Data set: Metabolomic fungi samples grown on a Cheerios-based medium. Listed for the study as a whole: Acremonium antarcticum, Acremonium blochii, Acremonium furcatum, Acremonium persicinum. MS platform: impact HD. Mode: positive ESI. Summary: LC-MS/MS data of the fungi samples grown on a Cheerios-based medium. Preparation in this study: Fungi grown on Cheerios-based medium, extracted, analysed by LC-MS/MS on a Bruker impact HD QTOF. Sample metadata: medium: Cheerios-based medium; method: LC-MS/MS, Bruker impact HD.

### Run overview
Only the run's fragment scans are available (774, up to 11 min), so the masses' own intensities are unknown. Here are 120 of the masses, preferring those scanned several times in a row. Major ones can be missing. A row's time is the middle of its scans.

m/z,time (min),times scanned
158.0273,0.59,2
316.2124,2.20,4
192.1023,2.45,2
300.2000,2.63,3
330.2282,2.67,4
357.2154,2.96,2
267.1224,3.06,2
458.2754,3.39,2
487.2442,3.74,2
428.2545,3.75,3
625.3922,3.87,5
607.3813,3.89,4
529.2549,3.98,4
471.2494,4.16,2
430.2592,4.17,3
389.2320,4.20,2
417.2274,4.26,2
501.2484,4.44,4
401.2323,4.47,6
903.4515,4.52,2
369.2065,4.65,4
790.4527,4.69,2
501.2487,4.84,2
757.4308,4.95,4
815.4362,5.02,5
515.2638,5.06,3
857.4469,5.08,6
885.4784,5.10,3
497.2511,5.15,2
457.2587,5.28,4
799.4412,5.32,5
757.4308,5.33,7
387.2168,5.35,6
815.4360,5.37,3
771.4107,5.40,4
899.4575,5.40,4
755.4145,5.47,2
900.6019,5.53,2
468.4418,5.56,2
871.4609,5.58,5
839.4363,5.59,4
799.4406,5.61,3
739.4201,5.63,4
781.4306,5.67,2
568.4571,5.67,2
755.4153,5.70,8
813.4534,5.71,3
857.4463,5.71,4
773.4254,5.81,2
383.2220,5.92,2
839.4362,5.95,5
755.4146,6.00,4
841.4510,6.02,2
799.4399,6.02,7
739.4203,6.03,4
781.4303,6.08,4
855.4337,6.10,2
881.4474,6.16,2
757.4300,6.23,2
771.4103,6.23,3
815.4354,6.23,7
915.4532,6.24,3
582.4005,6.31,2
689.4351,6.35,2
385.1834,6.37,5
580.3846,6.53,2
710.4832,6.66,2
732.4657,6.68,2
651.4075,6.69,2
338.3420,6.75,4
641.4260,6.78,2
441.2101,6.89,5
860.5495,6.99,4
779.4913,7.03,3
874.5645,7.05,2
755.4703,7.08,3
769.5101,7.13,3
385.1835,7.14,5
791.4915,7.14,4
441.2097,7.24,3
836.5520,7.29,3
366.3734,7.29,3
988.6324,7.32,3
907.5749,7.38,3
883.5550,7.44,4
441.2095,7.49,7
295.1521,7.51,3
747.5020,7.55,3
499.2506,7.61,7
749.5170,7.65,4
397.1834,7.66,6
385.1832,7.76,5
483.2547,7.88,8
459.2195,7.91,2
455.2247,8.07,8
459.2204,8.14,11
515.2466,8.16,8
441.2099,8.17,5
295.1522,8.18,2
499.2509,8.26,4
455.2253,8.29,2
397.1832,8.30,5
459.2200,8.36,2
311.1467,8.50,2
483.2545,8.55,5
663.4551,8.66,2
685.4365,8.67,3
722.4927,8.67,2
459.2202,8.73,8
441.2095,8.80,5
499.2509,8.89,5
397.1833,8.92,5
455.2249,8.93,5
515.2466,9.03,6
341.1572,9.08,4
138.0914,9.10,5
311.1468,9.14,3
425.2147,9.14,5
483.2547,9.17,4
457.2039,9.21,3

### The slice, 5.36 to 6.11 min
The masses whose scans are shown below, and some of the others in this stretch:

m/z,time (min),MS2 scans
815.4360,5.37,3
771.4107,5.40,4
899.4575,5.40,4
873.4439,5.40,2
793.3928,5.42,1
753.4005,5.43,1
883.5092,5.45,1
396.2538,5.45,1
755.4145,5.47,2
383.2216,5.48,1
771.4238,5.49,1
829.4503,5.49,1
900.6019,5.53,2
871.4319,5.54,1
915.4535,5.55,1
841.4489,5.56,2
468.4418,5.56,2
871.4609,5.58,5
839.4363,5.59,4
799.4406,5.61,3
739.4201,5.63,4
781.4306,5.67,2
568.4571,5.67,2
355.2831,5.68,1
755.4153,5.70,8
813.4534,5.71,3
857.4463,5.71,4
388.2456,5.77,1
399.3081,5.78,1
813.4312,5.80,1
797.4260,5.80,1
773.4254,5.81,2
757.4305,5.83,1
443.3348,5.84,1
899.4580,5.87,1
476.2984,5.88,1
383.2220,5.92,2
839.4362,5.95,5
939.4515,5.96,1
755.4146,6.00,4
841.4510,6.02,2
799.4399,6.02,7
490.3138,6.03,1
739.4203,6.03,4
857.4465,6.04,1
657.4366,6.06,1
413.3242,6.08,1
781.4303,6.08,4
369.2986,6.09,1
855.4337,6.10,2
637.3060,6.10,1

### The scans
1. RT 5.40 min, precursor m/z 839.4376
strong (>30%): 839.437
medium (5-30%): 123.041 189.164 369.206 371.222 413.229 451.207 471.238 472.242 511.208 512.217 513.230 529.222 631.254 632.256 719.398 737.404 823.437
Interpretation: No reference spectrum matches. No formula scored well.

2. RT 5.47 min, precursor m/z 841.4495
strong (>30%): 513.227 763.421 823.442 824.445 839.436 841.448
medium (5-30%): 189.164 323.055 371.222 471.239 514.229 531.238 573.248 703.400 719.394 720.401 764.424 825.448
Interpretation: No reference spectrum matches. No formula scored well. Precursor loses H2O to 823.442.

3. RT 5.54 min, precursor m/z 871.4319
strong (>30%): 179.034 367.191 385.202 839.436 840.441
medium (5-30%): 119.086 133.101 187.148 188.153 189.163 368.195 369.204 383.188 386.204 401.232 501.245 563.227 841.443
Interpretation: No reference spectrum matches. No formula scored well. Low-mass fragments fit 133.101 C10H13+, 119.086 C9H11+.

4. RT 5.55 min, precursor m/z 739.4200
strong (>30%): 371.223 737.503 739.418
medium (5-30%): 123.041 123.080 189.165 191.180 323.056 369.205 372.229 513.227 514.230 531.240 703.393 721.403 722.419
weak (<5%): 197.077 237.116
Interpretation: Tentative composition C46H59O8+. This ion alone may not settle the call.

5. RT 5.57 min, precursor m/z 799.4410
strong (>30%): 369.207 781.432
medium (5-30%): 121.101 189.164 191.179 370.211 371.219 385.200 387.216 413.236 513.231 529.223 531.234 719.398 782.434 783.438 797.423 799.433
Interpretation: Likely formula C48H62O10 ([M+H]+, ion C48H63O10+).

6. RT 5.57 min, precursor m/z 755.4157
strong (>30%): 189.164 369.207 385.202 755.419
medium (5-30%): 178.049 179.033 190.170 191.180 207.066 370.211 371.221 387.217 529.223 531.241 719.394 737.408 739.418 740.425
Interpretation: Tentative composition C46H59O9+.

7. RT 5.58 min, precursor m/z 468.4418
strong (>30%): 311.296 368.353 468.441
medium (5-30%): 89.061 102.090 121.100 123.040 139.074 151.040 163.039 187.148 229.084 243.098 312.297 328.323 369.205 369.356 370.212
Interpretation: Tentative composition C29H58NO3+.

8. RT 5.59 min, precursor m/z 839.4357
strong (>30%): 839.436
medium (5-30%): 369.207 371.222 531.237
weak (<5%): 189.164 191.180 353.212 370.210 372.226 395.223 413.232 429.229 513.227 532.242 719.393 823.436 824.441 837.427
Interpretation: Tentative composition C50H63O11+. This ion alone may not settle the call.

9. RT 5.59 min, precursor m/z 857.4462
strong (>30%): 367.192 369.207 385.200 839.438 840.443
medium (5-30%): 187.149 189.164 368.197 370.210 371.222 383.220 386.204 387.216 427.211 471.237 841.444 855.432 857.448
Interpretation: Tentative composition C50H65O12+.

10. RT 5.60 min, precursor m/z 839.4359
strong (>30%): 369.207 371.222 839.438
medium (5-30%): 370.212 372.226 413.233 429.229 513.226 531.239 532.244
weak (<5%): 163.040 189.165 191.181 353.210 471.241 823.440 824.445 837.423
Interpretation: Tentative composition C50H63O11+. This ion alone may not settle the call.

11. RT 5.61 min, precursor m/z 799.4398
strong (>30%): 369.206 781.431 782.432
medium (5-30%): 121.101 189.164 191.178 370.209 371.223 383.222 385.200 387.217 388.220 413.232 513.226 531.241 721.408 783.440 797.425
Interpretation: Likely formula C48H62O10 ([M+H]+, ion C48H63O10+).

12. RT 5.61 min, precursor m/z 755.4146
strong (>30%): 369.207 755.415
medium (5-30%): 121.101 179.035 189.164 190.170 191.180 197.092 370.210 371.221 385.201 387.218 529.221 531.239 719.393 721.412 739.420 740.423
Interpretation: Tentative composition C46H59O9+.

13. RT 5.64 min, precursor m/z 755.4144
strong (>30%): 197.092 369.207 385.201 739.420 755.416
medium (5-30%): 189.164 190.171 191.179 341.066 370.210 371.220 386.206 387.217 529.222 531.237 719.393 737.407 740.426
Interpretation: Tentative composition C46H59O9+.

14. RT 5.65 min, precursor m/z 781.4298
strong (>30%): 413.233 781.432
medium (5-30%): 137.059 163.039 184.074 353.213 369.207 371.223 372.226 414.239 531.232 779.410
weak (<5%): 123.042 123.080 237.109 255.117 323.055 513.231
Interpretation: Appears at about the same time as scan 5, and together they fit one molecule, C48H62O10, as [M+H]+ there and [M+H-H2O]+ here. That would make the ion C48H61O9+.

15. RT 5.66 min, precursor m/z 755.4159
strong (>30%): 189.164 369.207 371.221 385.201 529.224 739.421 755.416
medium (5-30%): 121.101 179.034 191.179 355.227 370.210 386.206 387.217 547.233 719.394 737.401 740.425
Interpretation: Tentative composition C46H59O9+.

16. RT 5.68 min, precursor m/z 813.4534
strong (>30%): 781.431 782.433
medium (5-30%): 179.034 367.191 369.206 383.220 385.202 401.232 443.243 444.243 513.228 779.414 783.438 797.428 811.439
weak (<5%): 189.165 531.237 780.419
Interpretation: Likely formula C49H64O10 ([M+H]+, ion C49H65O10+). Likely class: Prenol lipids.

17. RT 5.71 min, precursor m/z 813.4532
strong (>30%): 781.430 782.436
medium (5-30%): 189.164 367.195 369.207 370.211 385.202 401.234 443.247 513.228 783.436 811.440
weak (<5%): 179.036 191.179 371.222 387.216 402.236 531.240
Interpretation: Likely formula C49H64O10 ([M+H]+, ion C49H65O10+). Likely class: Prenol lipids.

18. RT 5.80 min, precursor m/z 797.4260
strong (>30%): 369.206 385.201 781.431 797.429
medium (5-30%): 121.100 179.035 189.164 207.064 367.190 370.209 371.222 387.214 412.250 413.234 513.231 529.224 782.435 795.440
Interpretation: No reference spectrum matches. No formula scored well.

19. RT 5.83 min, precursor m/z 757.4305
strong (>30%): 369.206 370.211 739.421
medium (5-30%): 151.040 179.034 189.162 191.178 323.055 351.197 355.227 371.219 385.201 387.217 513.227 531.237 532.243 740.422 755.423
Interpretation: Likely formula C46H60O9 ([M+H]+, ion C46H61O9+).

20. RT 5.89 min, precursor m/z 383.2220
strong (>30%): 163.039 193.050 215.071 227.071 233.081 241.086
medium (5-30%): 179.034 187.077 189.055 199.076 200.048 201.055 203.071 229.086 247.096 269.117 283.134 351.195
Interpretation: The ion is C24H31O4+.

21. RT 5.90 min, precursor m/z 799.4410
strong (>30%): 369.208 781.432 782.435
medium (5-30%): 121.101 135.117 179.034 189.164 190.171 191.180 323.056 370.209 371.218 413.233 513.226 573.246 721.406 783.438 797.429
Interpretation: The ion is C48H63O10+.

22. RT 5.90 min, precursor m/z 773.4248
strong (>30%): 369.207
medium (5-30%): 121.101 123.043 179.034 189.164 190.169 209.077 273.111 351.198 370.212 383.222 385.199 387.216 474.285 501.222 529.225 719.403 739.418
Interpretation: Tentative composition C46H61O10+.

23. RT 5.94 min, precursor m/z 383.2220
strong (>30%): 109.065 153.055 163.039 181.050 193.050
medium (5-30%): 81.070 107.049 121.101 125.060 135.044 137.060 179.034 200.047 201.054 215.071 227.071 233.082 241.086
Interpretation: The ion is C24H31O4+.

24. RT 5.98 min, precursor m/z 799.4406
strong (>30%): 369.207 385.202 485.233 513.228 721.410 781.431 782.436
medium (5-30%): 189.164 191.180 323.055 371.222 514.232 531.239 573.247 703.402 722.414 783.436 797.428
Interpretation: The ion is C48H63O10+.

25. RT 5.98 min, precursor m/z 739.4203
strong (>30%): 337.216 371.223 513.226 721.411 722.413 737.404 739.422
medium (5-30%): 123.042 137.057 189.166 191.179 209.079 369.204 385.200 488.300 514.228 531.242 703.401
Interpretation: C45H54F3N4O2+ fits the precursor's mass; [M+H]+ of C45H53F3N4O2. Structure not assigned.

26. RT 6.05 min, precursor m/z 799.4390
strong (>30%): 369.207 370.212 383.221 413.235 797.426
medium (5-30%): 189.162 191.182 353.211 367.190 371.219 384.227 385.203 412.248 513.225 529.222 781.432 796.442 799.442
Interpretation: Tentative composition C48H63O10+. This scan alone may not settle the call.

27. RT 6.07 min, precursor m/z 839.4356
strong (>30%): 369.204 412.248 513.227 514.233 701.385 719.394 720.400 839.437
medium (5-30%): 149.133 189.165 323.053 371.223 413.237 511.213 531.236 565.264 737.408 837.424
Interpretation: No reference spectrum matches. No formula scored well. Low-mass fragments fit 149.133 C11H17+.

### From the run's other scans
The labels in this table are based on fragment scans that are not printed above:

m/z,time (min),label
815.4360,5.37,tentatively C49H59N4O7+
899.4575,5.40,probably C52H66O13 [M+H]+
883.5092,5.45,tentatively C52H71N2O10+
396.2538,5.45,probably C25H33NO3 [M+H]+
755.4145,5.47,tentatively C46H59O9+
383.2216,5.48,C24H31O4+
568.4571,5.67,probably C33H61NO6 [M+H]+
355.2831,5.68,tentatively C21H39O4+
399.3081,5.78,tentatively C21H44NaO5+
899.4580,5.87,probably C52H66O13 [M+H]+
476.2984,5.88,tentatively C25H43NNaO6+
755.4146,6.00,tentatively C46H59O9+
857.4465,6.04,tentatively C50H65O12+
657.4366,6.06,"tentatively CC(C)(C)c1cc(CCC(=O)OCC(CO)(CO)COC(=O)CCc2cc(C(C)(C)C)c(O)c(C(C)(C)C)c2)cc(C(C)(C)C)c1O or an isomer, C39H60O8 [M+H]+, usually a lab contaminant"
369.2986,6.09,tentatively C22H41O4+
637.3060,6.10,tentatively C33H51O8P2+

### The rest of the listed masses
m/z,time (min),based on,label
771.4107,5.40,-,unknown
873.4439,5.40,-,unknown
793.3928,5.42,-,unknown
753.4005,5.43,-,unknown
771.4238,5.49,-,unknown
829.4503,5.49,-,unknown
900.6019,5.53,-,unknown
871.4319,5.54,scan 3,unknown
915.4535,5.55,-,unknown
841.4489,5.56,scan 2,unknown
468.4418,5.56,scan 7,tentatively C29H58NO3+
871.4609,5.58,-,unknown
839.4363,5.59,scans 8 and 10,tentatively C50H63O11+
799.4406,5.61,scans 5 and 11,probably C48H62O10 [M+H]+
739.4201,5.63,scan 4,tentatively C46H59O8+
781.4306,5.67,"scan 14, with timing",probably [M+H-H2O]+ of the molecule that gives 799.4406 (C48H62O10)
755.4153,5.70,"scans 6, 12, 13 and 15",tentatively C46H59O9+
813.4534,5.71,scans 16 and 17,probably C49H64O10 [M+H]+
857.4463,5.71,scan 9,tentatively C50H65O12+
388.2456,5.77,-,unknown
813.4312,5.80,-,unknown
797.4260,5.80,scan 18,unknown
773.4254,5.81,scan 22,tentatively C46H61O10+
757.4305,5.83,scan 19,probably C46H60O9 [M+H]+
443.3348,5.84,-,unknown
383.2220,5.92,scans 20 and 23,C24H31O4+
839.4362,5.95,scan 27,unknown
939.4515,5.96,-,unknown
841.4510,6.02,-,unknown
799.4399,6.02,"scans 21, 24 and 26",C48H63O10+
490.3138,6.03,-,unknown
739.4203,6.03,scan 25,probably C45H53F3N4O2 [M+H]+
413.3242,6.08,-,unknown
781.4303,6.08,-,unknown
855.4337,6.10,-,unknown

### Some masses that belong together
- At 5.61 min, 2 masses probably come from one molecule, C48H62O10: 799.4406 [M+H]+ and 781.4306 [M+H-H2O]+.